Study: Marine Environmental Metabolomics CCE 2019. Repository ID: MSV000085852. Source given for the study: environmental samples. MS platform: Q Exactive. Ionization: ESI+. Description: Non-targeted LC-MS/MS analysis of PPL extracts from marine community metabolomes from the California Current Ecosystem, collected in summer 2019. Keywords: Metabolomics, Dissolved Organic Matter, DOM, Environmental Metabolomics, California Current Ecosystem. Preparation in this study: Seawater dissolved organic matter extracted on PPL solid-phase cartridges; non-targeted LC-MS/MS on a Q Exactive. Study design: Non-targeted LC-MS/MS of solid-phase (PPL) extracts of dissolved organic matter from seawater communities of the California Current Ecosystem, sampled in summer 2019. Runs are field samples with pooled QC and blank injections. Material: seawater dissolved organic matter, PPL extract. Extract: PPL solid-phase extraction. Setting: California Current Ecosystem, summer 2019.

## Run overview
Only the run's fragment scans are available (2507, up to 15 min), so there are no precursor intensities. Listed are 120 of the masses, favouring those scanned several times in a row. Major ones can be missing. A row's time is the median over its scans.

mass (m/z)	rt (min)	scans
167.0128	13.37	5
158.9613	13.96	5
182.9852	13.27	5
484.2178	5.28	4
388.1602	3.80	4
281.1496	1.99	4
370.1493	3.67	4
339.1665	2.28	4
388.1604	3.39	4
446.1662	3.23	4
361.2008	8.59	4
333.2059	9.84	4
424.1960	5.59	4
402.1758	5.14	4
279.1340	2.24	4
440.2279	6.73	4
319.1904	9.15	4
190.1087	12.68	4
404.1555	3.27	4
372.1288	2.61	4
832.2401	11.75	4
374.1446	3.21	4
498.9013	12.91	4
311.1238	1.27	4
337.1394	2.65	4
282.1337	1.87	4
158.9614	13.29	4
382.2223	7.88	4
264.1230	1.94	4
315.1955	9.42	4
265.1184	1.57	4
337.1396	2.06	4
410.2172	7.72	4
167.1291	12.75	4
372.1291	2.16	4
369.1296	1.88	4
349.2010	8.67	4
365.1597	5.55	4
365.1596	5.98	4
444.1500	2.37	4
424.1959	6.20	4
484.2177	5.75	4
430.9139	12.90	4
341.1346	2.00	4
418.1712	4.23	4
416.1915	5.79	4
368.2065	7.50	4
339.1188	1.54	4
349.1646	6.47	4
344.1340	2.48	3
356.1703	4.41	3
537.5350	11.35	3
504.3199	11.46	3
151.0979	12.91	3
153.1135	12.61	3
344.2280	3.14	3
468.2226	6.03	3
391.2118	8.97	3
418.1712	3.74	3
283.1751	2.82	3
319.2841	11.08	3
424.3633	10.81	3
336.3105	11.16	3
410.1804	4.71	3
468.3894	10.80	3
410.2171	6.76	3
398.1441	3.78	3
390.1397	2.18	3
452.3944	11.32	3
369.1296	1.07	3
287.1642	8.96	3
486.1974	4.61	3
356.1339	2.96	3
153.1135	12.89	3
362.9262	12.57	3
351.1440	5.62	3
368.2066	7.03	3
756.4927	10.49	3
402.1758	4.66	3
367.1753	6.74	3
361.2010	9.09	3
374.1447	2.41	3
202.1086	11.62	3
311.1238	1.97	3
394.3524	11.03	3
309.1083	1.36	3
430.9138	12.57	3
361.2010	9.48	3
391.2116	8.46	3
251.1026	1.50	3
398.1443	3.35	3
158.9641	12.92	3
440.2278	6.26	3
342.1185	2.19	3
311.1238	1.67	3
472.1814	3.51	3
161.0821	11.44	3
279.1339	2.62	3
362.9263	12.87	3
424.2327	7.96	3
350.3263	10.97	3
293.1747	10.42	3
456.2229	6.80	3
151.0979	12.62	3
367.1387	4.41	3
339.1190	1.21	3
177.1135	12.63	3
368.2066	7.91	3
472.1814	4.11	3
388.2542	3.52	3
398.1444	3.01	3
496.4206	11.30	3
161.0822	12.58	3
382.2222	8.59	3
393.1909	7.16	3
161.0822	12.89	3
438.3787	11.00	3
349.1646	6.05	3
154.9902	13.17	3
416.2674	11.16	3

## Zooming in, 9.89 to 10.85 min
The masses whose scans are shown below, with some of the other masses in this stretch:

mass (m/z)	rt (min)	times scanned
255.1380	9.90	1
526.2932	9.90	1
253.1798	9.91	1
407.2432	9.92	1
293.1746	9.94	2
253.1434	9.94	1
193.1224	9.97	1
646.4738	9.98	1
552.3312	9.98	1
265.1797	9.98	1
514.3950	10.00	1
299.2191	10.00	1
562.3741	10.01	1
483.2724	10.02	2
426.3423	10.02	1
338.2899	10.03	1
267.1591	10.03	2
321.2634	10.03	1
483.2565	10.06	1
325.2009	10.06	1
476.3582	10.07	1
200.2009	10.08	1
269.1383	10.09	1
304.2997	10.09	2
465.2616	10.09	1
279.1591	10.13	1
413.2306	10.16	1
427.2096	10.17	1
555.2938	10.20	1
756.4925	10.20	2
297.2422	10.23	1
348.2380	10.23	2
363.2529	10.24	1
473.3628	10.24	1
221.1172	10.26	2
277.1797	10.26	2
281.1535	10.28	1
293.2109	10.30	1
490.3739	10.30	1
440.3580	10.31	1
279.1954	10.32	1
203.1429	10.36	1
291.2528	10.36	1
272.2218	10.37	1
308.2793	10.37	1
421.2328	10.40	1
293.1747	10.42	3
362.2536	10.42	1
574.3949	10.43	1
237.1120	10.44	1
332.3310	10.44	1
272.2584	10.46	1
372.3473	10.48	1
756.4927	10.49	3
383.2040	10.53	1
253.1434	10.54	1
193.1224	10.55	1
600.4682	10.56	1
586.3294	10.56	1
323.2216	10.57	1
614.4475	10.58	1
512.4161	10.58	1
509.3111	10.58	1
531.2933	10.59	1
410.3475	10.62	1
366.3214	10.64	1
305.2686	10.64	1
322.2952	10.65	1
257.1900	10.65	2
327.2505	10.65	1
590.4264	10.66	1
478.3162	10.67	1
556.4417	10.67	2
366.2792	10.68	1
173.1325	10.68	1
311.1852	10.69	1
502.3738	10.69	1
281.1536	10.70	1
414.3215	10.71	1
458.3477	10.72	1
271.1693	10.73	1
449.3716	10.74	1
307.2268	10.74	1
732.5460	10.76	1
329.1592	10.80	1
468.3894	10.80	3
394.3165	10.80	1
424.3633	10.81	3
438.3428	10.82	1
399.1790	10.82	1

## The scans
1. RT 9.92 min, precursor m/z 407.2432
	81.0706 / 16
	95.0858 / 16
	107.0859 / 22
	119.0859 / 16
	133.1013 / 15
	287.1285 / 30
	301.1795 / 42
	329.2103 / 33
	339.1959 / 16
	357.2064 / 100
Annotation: Ion C23H35O6+, likely [M+H]+ of C23H34O6; structure open.
Assigned peaks:
  357.2064 = C22H29O4+
  339.1959 = C22H27O3+
  119.0859 = C9H11+
  107.0859 = C8H11+
  95.0858 = C7H11+
  81.0706 = C6H9+

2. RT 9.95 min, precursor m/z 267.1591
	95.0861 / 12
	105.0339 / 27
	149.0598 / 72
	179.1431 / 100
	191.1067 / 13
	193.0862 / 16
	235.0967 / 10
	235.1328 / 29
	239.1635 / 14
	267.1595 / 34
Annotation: [M+H]+ of C15H22O4; a weak lead is 2-(2-butoxyethoxy)ethyl benzoate, CCCCOCCOCCOC(=O)c1ccccc1 or something close to it. Class: Benzene and substituted derivatives.
Assigned peaks:
  267.1595 = C15H23O4+ precursor
  235.1328 = C14H19O3+
  193.0862 = C11H13O3+
  191.1067 = C12H15O2+
  179.1431 = C12H19O+
  149.0598 = C9H9O2+
  105.0339 = C7H5O+
  95.0861 = C7H11+
Ranked candidates for C15H22O4 [M+H]+:
  2-(2-butoxyethoxy)ethyl benzoate, CCCCOCCOCCOC(=O)c1ccccc1 (0.26)
  none of these (0.74)

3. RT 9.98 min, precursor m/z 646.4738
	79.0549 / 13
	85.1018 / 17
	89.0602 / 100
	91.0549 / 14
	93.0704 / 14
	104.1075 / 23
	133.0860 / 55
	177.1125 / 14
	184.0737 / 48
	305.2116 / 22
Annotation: Low-mass fragments fit 104.1075 C5H14NO+, 93.0704 C7H9+, 91.0549 C7H7+, 89.0602 C4H9O2+, 85.1018 C6H13+, 79.0549 C6H7+. No formula scored well. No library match.

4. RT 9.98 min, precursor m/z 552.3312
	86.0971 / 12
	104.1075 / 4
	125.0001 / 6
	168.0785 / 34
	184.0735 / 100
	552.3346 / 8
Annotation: Tentatively the lipid PC 18:1;O (C26H50NO9P, [M+H]+).
Assigned peaks:
  552.3346 = C26H51NO9P+ precursor
  184.0735 = C5H15NO4P+
  168.0785 = C5H15NO3P+
  125.0001 = C2H6O4P+
  104.1075 = C5H14NO+
  86.0971 = C5H12N+

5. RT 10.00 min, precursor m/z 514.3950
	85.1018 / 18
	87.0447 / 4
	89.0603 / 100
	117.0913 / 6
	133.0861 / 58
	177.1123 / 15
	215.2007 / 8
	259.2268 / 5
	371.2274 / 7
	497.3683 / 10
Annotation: Tentatively CCCCCCCCCOCCOCCOCCOCCOCCOCCOCCOCCO (C25H52O9, [M+NH4]+). Class: Organooxygen compounds.
Assigned peaks:
  259.2268 = C15H31O3+
  215.2007 = C13H27O2+
  177.1123 = C8H17O4+
  117.0913 = C6H13O2+
  89.0603 = C4H9O2+
  87.0447 = C4H7O2+
  85.1018 = C6H13+
Ranked candidates for C25H52O9 [M+NH4]+:
  CCCCCCCCCOCCOCCOCCOCCOCCOCCOCCOCCO (0.65)
  none of these (0.35)

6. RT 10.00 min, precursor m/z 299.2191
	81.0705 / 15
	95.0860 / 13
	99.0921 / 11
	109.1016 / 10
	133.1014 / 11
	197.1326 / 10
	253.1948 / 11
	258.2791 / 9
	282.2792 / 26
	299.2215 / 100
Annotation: Ion formula C15H32NaO4+; adduct and structure open. Another ion of the same compound would help confirm this.

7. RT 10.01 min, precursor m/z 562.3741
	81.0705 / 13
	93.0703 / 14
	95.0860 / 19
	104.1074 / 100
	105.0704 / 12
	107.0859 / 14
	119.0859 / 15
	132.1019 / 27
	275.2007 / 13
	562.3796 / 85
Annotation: Tentative formulas, best first: C32H52NO7+, score 0.90. Under C32H52NO7+: fragment formulas: 275.2007 C18H27O2+, 132.1019 C6H14NO2+, 119.0859 C9H11+, 107.0859 C8H11+, 105.0704 C8H9+, 104.1074 C5H14NO+, 95.0860 C7H11+, 93.0703 C7H9+, 81.0705 C6H9+. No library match.

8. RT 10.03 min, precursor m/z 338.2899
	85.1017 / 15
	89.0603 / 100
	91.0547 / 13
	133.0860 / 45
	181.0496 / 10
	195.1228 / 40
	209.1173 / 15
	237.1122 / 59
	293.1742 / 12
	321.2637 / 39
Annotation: [M+NH4]+ of C17H36O5; a weak lead is 2-[2-[2-(2-nonoxyethoxy)ethoxy]ethoxy]ethanol, CCCCCCCCCOCCOCCOCCOCCO or something close to it. Class: Organooxygen compounds.
Assigned peaks:
  321.2637 = C17H37O5+
  195.1228 = C8H19O5+
  91.0547 = C7H7+
  85.1017 = C6H13+
Ranked candidates for C17H36O5 [M+NH4]+:
  2-[2-[2-(2-nonoxyethoxy)ethoxy]ethoxy]ethanol, CCCCCCCCCOCCOCCOCCOCCO (0.18)
  none of these (0.82)

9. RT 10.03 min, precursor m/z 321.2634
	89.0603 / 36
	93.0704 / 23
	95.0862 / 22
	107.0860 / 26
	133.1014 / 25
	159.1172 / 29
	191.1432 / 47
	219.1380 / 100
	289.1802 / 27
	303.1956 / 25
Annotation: Elutes with scan 8, and together they fit one molecule, C17H36O5, as [M+NH4]+ there and [M+H]+ here. That would make the ion C17H37O5+.
Assigned peaks:
  159.1172 = C12H15+
  107.0860 = C8H11+
  95.0862 = C7H11+
  93.0704 = C7H9+
Ranked candidates for C17H36O5 [M+H]+:
  2-[2-[2-(2-nonoxyethoxy)ethoxy]ethoxy]ethanol, CCCCCCCCCOCCOCCOCCOCCO (0.24)
  none of these (0.76)

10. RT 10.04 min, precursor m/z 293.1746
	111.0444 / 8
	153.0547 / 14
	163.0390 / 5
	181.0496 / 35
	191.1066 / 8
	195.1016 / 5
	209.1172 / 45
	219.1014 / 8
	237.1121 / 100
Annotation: Ion C17H25O4+, likely [M+H]+ of C17H24O4; structure open.
Assigned peaks:
  237.1121 = C13H17O4+
  219.1014 = C13H15O3+
  209.1172 = C12H17O3+
  195.1016 = C11H15O3+
  191.1066 = C12H15O2+
  181.0496 = C9H9O4+
  163.0390 = C9H7O3+
  153.0547 = C8H9O3+
  111.0444 = C6H7O2+

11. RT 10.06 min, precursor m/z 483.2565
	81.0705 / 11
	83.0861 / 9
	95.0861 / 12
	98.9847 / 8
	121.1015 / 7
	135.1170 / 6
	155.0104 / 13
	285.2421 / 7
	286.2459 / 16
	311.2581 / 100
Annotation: Ion formula probably C23H40NaO9+.
Assigned peaks:
  311.2581 = C19H35O3+
  135.1170 = C10H15+
  121.1015 = C9H13+
  95.0861 = C7H11+
  83.0861 = C6H11+
  81.0705 = C6H9+

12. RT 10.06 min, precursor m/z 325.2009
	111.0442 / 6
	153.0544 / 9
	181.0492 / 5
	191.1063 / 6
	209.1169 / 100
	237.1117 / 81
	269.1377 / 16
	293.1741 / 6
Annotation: Ion C18H29O5+, likely [M+H]+ of C18H28O5; structure open.
Assigned peaks:
  209.1169 = C12H17O3+
  191.1063 = C12H15O2+
  181.0492 = C9H9O4+
  153.0544 = C8H9O3+
  111.0442 = C6H7O2+

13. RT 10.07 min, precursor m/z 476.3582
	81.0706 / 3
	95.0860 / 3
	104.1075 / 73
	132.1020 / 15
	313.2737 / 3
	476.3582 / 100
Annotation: Ion formula probably C25H50NO7+.
Assigned peaks:
  476.3582 = C25H50NO7+ precursor
  313.2737 = C19H37O3+
  132.1020 = C6H14NO2+
  104.1075 = C5H14NO+
  95.0860 = C7H11+
  81.0706 = C6H9+
Ranked candidates for C25H49NO7 [M+H]+:
  CCCCCCCCCCCCCCC(=O)OCC(O)COC(OCC[N+](C)(C)C)C(=O)[O-] (0.27)
  none of these (0.73)

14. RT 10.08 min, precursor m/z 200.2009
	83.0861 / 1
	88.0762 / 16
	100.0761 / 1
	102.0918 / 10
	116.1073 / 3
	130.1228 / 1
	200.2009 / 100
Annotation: Likely Dodecanamide, CCCCCCCCCCCC(N)=O or a close isomer (C12H25NO, [M+H]+). Class: Fatty Acyls.
Assigned peaks:
  200.2009 = C12H26NO+ precursor
  130.1228 = C7H16NO+
  116.1073 = C6H14NO+
  102.0918 = C5H12NO+
  100.0761 = C5H10NO+
  88.0762 = C4H10NO+
  83.0861 = C6H11+

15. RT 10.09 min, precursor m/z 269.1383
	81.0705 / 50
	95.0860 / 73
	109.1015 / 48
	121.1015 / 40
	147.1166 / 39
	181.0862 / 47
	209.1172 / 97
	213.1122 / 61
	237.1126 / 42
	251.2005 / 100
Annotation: Ion C14H21O5+, likely [M+H]+ of C14H20O5; structure open.
Assigned peaks:
  237.1126 = C13H17O4+
  213.1122 = C11H17O4+
  209.1172 = C12H17O3+
  181.0862 = C10H13O3+
  147.1166 = C11H15+
  121.1015 = C9H13+
  109.1015 = C8H13+
  95.0860 = C7H11+
  81.0705 = C6H9+

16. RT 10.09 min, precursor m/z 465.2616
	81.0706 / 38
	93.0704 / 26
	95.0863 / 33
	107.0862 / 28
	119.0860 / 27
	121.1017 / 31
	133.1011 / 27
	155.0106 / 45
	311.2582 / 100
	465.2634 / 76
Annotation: Ion formula probably C22H42O8P+. Class: Glycerophospholipids. This scan alone may not settle the call.
Assigned peaks:
  465.2634 = C22H42O8P+ precursor
  311.2582 = C19H35O3+
  155.0106 = C3H8O5P+
  121.1017 = C9H13+
  119.0860 = C9H11+
  107.0862 = C8H11+
  95.0863 = C7H11+
  93.0704 = C7H9+
  81.0706 = C6H9+

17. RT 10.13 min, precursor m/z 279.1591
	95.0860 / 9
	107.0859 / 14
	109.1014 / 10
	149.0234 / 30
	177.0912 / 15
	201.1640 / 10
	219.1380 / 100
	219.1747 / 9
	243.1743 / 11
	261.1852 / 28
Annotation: Ion C16H23O4+, likely [M+H]+ of C16H22O4; structure open.
Assigned peaks:
  219.1380 = C14H19O2+
  201.1640 = C15H21+
  177.0912 = C11H13O2+
  149.0234 = C8H5O3+
  109.1014 = C8H13+
  107.0859 = C8H11+
  95.0860 = C7H11+

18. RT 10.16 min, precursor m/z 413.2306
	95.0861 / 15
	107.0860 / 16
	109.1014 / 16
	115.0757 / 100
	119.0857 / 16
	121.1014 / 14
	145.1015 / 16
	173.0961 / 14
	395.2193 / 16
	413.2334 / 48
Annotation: Ion formula probably C25H33O5+. Another ion of the same compound would help confirm this.
Assigned peaks:
  413.2334 = C25H33O5+ precursor
  121.1014 = C9H13+
  119.0857 = C9H11+
  115.0757 = C6H11O2+
  109.1014 = C8H13+
  107.0860 = C8H11+
  95.0861 = C7H11+

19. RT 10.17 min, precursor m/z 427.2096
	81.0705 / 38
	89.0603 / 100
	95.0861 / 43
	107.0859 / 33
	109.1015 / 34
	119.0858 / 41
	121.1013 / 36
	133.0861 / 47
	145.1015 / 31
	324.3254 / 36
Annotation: Ion formula probably C23H32NaO6+. Another ion of the same compound would help confirm this.
Assigned peaks:
  121.1013 = C9H13+
  119.0858 = C9H11+
  109.1015 = C8H13+
  107.0859 = C8H11+
  95.0861 = C7H11+
  81.0705 = C6H9+

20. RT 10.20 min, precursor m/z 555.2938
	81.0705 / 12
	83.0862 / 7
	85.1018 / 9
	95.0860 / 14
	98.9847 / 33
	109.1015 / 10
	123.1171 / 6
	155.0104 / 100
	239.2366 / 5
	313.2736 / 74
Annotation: Probably LPI 16:0, C25H49O12P, as [M+H-H2O]+.
Assigned peaks:
  155.0104 = C3H8O5P+
  123.1171 = C9H15+
  109.1015 = C8H13+
  98.9847 = H4O4P+
  95.0860 = C7H11+
  85.1018 = C6H13+
  83.0862 = C6H11+
  81.0705 = C6H9+

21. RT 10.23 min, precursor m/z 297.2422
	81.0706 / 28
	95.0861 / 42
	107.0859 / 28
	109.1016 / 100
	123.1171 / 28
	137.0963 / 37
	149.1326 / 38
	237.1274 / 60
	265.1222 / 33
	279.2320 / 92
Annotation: Ion C18H33O3+, likely [M+H]+ of C18H32O3; structure open.
Assigned peaks:
  279.2320 = C18H31O2+
  149.1326 = C11H17+
  137.0963 = C9H13O+
  123.1171 = C9H15+
  109.1016 = C8H13+
  107.0859 = C8H11+
  95.0861 = C7H11+
  81.0706 = C6H9+

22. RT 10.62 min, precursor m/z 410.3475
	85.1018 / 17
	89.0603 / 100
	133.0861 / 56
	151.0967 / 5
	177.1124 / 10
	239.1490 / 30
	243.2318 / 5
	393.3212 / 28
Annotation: [M+NH4]+ of C21H44O6; a weak lead is 2-[2-[2-[2-(2-undecoxyethoxy)ethoxy]ethoxy]ethoxy]ethanol, CCCCCCCCCCCOCCOCCOCCOCCOCCO or something close to it. Class: Organooxygen compounds.
Assigned peaks:
  393.3212 = C21H45O6+
  239.1490 = C10H23O6+
  151.0967 = C6H15O4+
  85.1018 = C6H13+

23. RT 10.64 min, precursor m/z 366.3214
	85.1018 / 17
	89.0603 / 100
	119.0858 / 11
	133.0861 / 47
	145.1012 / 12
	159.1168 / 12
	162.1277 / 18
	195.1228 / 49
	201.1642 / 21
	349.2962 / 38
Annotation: [M+NH4]+ of C19H40O5; a weak lead is 2-[2-[2-(2-undecoxyethoxy)ethoxy]ethoxy]ethanol, CCCCCCCCCCCOCCOCCOCCOCCO or something close to it. Class: Organooxygen compounds.
Assigned peaks:
  349.2962 = C19H41O5+
  201.1642 = C15H21+
  195.1228 = C8H19O5+
  162.1277 = C11H16N+
  159.1168 = C12H15+
  119.0858 = C9H11+
  85.1018 = C6H13+
Ranked candidates for C19H40O5 [M+NH4]+:
  2-[2-[2-(2-undecoxyethoxy)ethoxy]ethoxy]ethanol, CCCCCCCCCCCOCCOCCOCCOCCO (0.27)
  none of these (0.73)

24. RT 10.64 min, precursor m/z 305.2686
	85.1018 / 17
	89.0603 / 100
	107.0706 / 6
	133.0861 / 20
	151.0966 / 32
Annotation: Likely 2-[2-(2-undecoxyethoxy)ethoxy]ethanol, CCCCCCCCCCCOCCOCCOCCO or a close isomer (C17H36O4, [M+H]+). Class: Organooxygen compounds.
Assigned peaks:
  151.0966 = C6H15O4+
  107.0706 = C4H11O3+
  85.1018 = C6H13+

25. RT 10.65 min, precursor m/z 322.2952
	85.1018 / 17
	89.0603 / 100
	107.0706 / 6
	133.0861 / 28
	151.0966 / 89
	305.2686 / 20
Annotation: Comes out with scan 24, and together they fit one molecule, C17H36O4, as [M+H]+ there and [M+NH4]+ here. [M+NH4]+ of C17H36O4; a weak lead is 2-[2-(2-undecoxyethoxy)ethoxy]ethanol, CCCCCCCCCCCOCCOCCOCCO or something close to it. Class: Organooxygen compounds.
Assigned peaks:
  305.2686 = C17H37O4+
  151.0966 = C6H15O4+
  107.0706 = C4H11O3+
  85.1018 = C6H13+

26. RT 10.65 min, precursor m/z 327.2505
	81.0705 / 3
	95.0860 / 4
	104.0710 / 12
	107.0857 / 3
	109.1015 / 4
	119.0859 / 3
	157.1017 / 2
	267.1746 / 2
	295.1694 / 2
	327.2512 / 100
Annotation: Comes out with scan 24, and together they fit one molecule, C17H36O4, as [M+H]+ there and [M+Na]+ here. So this ion is probably C17H36NaO4+.

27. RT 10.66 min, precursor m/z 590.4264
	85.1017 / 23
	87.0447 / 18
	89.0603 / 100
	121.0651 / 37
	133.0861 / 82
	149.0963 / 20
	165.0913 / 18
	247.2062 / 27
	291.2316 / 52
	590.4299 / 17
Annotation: [M+NH4]+ of C31H56O9; a weak lead is CCCCCCCCCc1ccc(OCCOCCOCCOCCOCCOCCOCCOCCO)cc1 or something close to it. Class: Phenol ethers.
Assigned peaks:
  590.4299 = C31H60NO9+ precursor
  247.2062 = C17H27O+
  165.0913 = C10H13O2+
  149.0963 = C10H13O+
  121.0651 = C8H9O+
  87.0447 = C4H7O2+
  85.1017 = C6H13+
Ranked candidates for C31H56O9 [M+NH4]+:
  CCCCCCCCCc1ccc(OCCOCCOCCOCCOCCOCCOCCOCCO)cc1 (0.30)
  CCCCCCC(C)(C)c1ccc(OCCOCCOCCOCCOCCOCCOCCOCCO)cc1 (0.20)
  none of these (0.50)

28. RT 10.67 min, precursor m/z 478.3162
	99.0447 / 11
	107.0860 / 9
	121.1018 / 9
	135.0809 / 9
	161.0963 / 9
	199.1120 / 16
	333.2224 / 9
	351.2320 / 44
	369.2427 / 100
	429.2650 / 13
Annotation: Ion C27H44NO6+, likely [M+NH4]+ of C27H40O6; structure open.
Assigned peaks:
  429.2650 = C26H37O5+
  369.2427 = C24H33O3+
  351.2320 = C24H31O2+
  333.2224 = C24H29O+
  199.1120 = C14H15O+
  161.0963 = C11H13O+
  135.0809 = C9H11O+
  121.1018 = C9H13+
  107.0860 = C8H11+
  99.0447 = C5H7O2+

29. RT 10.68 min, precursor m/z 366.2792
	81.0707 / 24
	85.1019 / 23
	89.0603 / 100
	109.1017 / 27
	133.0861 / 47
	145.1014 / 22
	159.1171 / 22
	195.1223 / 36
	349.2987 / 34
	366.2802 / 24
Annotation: Low-mass fragments fit 159.1171 C12H15+, 109.1017 C8H13+, 89.0603 C4H9O2+. No formula scored well. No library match.

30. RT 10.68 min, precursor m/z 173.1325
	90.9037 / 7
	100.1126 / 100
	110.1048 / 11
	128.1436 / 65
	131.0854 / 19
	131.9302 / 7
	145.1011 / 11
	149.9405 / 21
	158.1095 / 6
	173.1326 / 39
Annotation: Ion formula C13H17+; adduct and structure open. This scan alone may not settle the call. Some main peaks are unassigned, so the spectrum may be mixed.

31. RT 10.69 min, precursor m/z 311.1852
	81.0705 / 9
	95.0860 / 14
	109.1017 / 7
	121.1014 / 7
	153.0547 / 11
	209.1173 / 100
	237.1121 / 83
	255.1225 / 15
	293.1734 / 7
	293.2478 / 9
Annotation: Ion C17H27O5+, likely [M+H]+ of C17H26O5; structure open.
Assigned peaks:
  255.1225 = C13H19O5+
  237.1121 = C13H17O4+
  209.1173 = C12H17O3+
  153.0547 = C8H9O3+
  121.1014 = C9H13+
  109.1017 = C8H13+
  95.0860 = C7H11+
  81.0705 = C6H9+

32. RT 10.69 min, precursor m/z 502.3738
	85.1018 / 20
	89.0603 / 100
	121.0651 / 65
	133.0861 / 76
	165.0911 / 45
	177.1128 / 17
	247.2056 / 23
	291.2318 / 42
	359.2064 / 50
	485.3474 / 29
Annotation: Ion C27H52NO7+, likely [M+NH4]+ of C27H48O7; structure open. Class: Benzene and substituted derivatives.
Assigned peaks:
  485.3474 = C27H49O7+
  247.2056 = C17H27O+
  165.0911 = C10H13O2+
  121.0651 = C8H9O+
  85.1018 = C6H13+
Ranked candidates for C27H48O7 [M+NH4]+:
  CCCCCCC(C)(C)c1ccc(OCCOCCOCCOCCOCCOCCO)cc1 (0.21)
  CCCCCCCCCc1ccc(OCCOCCOCCOCCOCCOCCO)cc1 (0.14)
  none of these (0.65)

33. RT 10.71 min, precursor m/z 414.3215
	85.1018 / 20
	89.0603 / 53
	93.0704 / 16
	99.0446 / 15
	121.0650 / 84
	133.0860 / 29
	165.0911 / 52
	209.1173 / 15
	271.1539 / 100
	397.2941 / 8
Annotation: Ion C23H44NO5+, likely [M+NH4]+ of C23H40O5; structure open.
Assigned peaks:
  271.1539 = C14H23O5+
  209.1173 = C12H17O3+
  165.0911 = C10H13O2+
  121.0650 = C8H9O+
  99.0446 = C5H7O2+
  93.0704 = C7H9+
  85.1018 = C6H13+

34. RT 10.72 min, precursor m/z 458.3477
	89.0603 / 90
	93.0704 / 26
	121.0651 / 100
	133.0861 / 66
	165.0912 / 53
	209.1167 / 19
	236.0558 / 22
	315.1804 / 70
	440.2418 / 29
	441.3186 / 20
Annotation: Ion C25H48NO6+, likely [M+NH4]+ of C25H44O6; structure open.
Assigned peaks:
  315.1804 = C16H27O6+
  165.0912 = C10H13O2+
  121.0651 = C8H9O+
  93.0704 = C7H9+
Ranked candidates for C25H44O6 [M+NH4]+:
  CCCCCCC(C)(C)c1ccc(OCCOCCOCCOCCOCCO)cc1 (0.28)
  CCCCCCCCCc1ccc(OCCOCCOCCOCCOCCO)cc1 (0.14)
  none of these (0.58)

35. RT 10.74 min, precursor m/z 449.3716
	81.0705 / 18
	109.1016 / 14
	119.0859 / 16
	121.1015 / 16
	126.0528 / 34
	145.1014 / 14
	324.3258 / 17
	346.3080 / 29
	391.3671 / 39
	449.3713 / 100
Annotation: [M+Na]+ of C25H50N2O3; a weak lead is carboxymethyl-dimethyl-[3-(octadecanoylamino)propyl]azanium, CCCCCCCCCCCCCCCCCC(=O)NCCC[N+](C)(C)CC(=O)[O-] or something close to it.
Assigned peaks:
  449.3713 = C25H50N2NaO3+ precursor
  391.3671 = C23H48N2NaO+
  126.0528 = C4H9NNaO2+
  121.1015 = C9H13+
  119.0859 = C9H11+
  109.1016 = C8H13+
  81.0705 = C6H9+
Ranked candidates for C25H50N2O3 [M+Na]+:
  carboxymethyl-dimethyl-[3-(octadecanoylamino)propyl]azanium, CCCCCCCCCCCCCCCCCC(=O)NCCC[N+](C)(C)CC(=O)[O-] (0.27)
  none of these (0.73)

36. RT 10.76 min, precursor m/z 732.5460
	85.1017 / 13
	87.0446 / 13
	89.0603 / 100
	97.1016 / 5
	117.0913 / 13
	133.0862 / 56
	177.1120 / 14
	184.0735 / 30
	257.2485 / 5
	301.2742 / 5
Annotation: Low-mass fragments fit 117.0913 C6H13O2+, 89.0603 C4H9O2+, 87.0446 C4H7O2+, 85.1017 C6H13+. No formula scored well. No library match.

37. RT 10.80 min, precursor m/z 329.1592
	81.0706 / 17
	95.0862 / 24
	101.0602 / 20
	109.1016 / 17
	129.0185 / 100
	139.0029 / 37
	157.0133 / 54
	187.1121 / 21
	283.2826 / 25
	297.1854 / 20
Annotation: Ion formula probably C16H25O7+.
Assigned peaks:
  187.1121 = C13H15O+
  157.0133 = C6H5O5+
  129.0185 = C5H5O4+
  109.1016 = C8H13+
  101.0602 = C5H9O2+
  95.0862 = C7H11+
  81.0706 = C6H9+

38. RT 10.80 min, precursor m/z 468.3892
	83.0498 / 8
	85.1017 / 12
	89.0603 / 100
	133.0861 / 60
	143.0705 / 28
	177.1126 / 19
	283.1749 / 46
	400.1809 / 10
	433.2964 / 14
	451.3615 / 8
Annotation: Ion C24H54NO7+, likely [M+NH4]+ of C24H50O7; structure open. Class: Organooxygen compounds.
Assigned peaks:
  143.0705 = C7H11O3+
  85.1017 = C6H13+
  83.0498 = C5H7O+
Ranked candidates for C24H50O7 [M+NH4]+:
  Hexaethylene glycol monododecyl ether, CCCCCCCCCCCCOCCOCCOCCOCCOCCOCCO (0.38)
  CCCCCCCCCCC(C)OCCOCCOCCOCCOCCOCCO (in silico) (0.05)
  none of these (0.57)

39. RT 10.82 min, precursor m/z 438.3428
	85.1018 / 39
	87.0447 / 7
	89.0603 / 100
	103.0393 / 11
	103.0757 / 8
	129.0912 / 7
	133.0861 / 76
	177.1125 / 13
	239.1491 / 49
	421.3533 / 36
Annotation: Ion C22H48NO7+, likely [M+NH4]+ of C22H44O7; structure open.
Assigned peaks:
  239.1491 = C10H23O6+
  177.1125 = C8H17O4+
  129.0912 = C7H13O2+
  103.0757 = C5H11O2+
  103.0393 = C4H7O3+
  89.0603 = C4H9O2+
  87.0447 = C4H7O2+
  85.1018 = C6H13+

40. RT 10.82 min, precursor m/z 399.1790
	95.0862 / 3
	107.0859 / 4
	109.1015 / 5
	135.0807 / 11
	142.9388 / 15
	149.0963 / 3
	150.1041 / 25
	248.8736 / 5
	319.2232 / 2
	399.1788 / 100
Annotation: Low-mass fragments fit 149.0963 C10H13O+, 135.0807 C9H11O+, 109.1015 C8H13+, 107.0859 C8H11+, 95.0862 C7H11+. No formula scored well. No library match.

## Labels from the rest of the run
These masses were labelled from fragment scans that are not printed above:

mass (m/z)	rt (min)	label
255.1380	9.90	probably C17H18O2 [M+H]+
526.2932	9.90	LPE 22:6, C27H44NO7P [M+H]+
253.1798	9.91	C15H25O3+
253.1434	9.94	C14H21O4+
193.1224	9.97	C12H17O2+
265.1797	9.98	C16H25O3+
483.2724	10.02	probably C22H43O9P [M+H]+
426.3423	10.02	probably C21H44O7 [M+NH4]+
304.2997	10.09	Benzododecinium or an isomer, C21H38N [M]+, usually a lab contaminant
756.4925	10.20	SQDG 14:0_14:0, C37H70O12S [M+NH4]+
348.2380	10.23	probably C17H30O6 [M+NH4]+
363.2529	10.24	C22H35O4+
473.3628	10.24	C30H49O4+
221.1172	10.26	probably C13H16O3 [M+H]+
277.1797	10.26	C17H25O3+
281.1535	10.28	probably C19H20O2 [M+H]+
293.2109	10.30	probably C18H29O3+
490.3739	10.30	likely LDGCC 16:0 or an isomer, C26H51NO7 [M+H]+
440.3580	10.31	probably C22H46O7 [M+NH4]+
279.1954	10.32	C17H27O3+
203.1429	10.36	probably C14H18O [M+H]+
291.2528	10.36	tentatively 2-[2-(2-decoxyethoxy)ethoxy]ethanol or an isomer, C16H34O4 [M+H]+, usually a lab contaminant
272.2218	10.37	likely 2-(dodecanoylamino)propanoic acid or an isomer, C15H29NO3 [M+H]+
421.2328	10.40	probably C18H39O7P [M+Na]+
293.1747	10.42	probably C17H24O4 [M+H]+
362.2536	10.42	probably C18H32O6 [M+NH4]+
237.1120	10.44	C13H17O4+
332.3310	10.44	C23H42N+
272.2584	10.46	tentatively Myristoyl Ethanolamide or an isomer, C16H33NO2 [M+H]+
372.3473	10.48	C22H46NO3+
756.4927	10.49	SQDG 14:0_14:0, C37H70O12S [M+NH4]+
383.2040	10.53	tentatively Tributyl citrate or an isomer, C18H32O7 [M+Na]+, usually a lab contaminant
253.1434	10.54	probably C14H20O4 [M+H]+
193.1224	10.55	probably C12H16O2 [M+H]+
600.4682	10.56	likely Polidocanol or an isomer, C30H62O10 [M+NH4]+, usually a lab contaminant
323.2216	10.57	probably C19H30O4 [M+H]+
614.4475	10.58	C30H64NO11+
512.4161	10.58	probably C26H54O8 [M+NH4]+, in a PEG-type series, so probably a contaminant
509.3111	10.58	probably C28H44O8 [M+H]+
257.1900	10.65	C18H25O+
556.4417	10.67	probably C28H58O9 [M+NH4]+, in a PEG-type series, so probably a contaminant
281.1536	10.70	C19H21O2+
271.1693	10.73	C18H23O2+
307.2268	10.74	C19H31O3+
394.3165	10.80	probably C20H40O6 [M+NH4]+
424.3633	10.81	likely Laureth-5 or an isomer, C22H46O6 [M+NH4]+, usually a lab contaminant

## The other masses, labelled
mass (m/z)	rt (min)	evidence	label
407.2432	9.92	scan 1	probably C23H34O6 [M+H]+
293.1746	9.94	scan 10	probably C17H24O4 [M+H]+
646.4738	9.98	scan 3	unassigned
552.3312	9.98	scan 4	tentatively PC 18:1;O, C26H50NO9P [M+H]+
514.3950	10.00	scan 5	tentatively CCCCCCCCCOCCOCCOCCOCCOCCOCCOCCOCCO, C25H52O9 [M+NH4]+, usually a lab contaminant
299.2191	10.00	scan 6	probably C15H32NaO4+
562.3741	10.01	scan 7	unassigned
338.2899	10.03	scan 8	tentatively 2-[2-[2-(2-nonoxyethoxy)ethoxy]ethoxy]ethanol or an isomer, C17H36O5 [M+NH4]+, usually a lab contaminant
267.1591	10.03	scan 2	tentatively 2-(2-butoxyethoxy)ethyl benzoate or an isomer, C15H22O4 [M+H]+, usually a lab contaminant
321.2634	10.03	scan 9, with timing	probably [M+H]+ of the molecule that gives 338.2899 (C17H36O5), usually a lab contaminant
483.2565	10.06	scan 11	tentatively C23H40NaO9+
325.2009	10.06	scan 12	probably C18H28O5 [M+H]+
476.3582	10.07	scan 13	tentatively C25H50NO7+
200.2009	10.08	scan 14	likely Dodecanamide or an isomer, C12H25NO [M+H]+, usually a lab contaminant
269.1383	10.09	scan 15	probably C14H20O5 [M+H]+
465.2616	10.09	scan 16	tentatively C22H42O8P+
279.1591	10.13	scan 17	probably C16H22O4 [M+H]+
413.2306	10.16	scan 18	tentatively C25H33O5+
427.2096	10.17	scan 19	tentatively C23H32NaO6+
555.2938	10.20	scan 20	likely LPI 16:0, C25H49O12P [M+H-H2O]+
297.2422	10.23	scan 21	probably C18H32O3 [M+H]+
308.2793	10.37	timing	probably [M+NH4]+ of the molecule that gives 291.2528 (tentatively 2-[2-(2-decoxyethoxy)ethoxy]ethanol or an isomer), usually a lab contaminant
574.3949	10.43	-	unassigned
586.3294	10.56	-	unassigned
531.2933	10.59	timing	probably [M+Na]+ of the molecule that gives 509.3111 (C28H44O8)
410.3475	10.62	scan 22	tentatively 2-[2-[2-[2-(2-undecoxyethoxy)ethoxy]ethoxy]ethoxy]ethanol or an isomer, C21H44O6 [M+NH4]+, usually a lab contaminant
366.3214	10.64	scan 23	tentatively 2-[2-[2-(2-undecoxyethoxy)ethoxy]ethoxy]ethanol or an isomer, C19H40O5 [M+NH4]+, usually a lab contaminant
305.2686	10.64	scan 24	likely 2-[2-(2-undecoxyethoxy)ethoxy]ethanol or an isomer, C17H36O4 [M+H]+, usually a lab contaminant
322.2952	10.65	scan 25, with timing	probably [M+NH4]+ of the molecule that gives 305.2686 (likely 2-[2-(2-undecoxyethoxy)ethoxy]ethanol or an isomer), usually a lab contaminant
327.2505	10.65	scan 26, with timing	probably [M+Na]+ of the molecule that gives 305.2686 (likely 2-[2-(2-undecoxyethoxy)ethoxy]ethanol or an isomer), usually a lab contaminant
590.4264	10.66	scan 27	tentatively CCCCCCCCCc1ccc(OCCOCCOCCOCCOCCOCCOCCOCCO)cc1 or an isomer, C31H56O9 [M+NH4]+, usually a lab contaminant
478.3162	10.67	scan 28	probably C27H40O6 [M+NH4]+
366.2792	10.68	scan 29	unassigned
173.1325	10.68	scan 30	probably C13H17+ (the spectrum may be mixed)
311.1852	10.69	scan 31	probably C17H26O5 [M+H]+
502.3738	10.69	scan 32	probably C27H48O7 [M+NH4]+
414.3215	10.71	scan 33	probably C23H40O5 [M+NH4]+
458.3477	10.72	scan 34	probably C25H44O6 [M+NH4]+
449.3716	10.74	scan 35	tentatively carboxymethyl-dimethyl-[3-(octadecanoylamino)propyl]azanium or an isomer, C25H50N2O3 [M+Na]+, usually a lab contaminant
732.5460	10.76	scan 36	unassigned
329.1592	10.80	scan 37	tentatively C16H25O7+
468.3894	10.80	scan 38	probably C24H50O7 [M+NH4]+, in a PEG-type series, so probably a contaminant
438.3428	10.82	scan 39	probably C22H44O7 [M+NH4]+
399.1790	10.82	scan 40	unassigned

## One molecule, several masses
- At 10.03 min, 2 masses probably come from one molecule, tentatively 2-[2-[2-(2-nonoxyethoxy)ethoxy]ethoxy]ethanol or an isomer (C17H36O5), usually a lab contaminant: 338.2899 [M+NH4]+ and 321.2634 [M+H]+.
- At 10.36 min, 2 masses probably come from one molecule, tentatively 2-[2-(2-decoxyethoxy)ethoxy]ethanol or an isomer (C16H34O4), usually a lab contaminant: 291.2528 [M+H]+ and 308.2793 [M+NH4]+.
- At 10.58 min, 2 masses probably come from one molecule, C28H44O8: 509.3111 [M+H]+ and 531.2933 [M+Na]+.
- At 10.64 min, 3 masses probably come from one molecule, likely 2-[2-(2-undecoxyethoxy)ethoxy]ethanol or an isomer (C17H36O4), usually a lab contaminant: 305.2686 [M+H]+, 327.2505 [M+Na]+ and 322.2952 [M+NH4]+.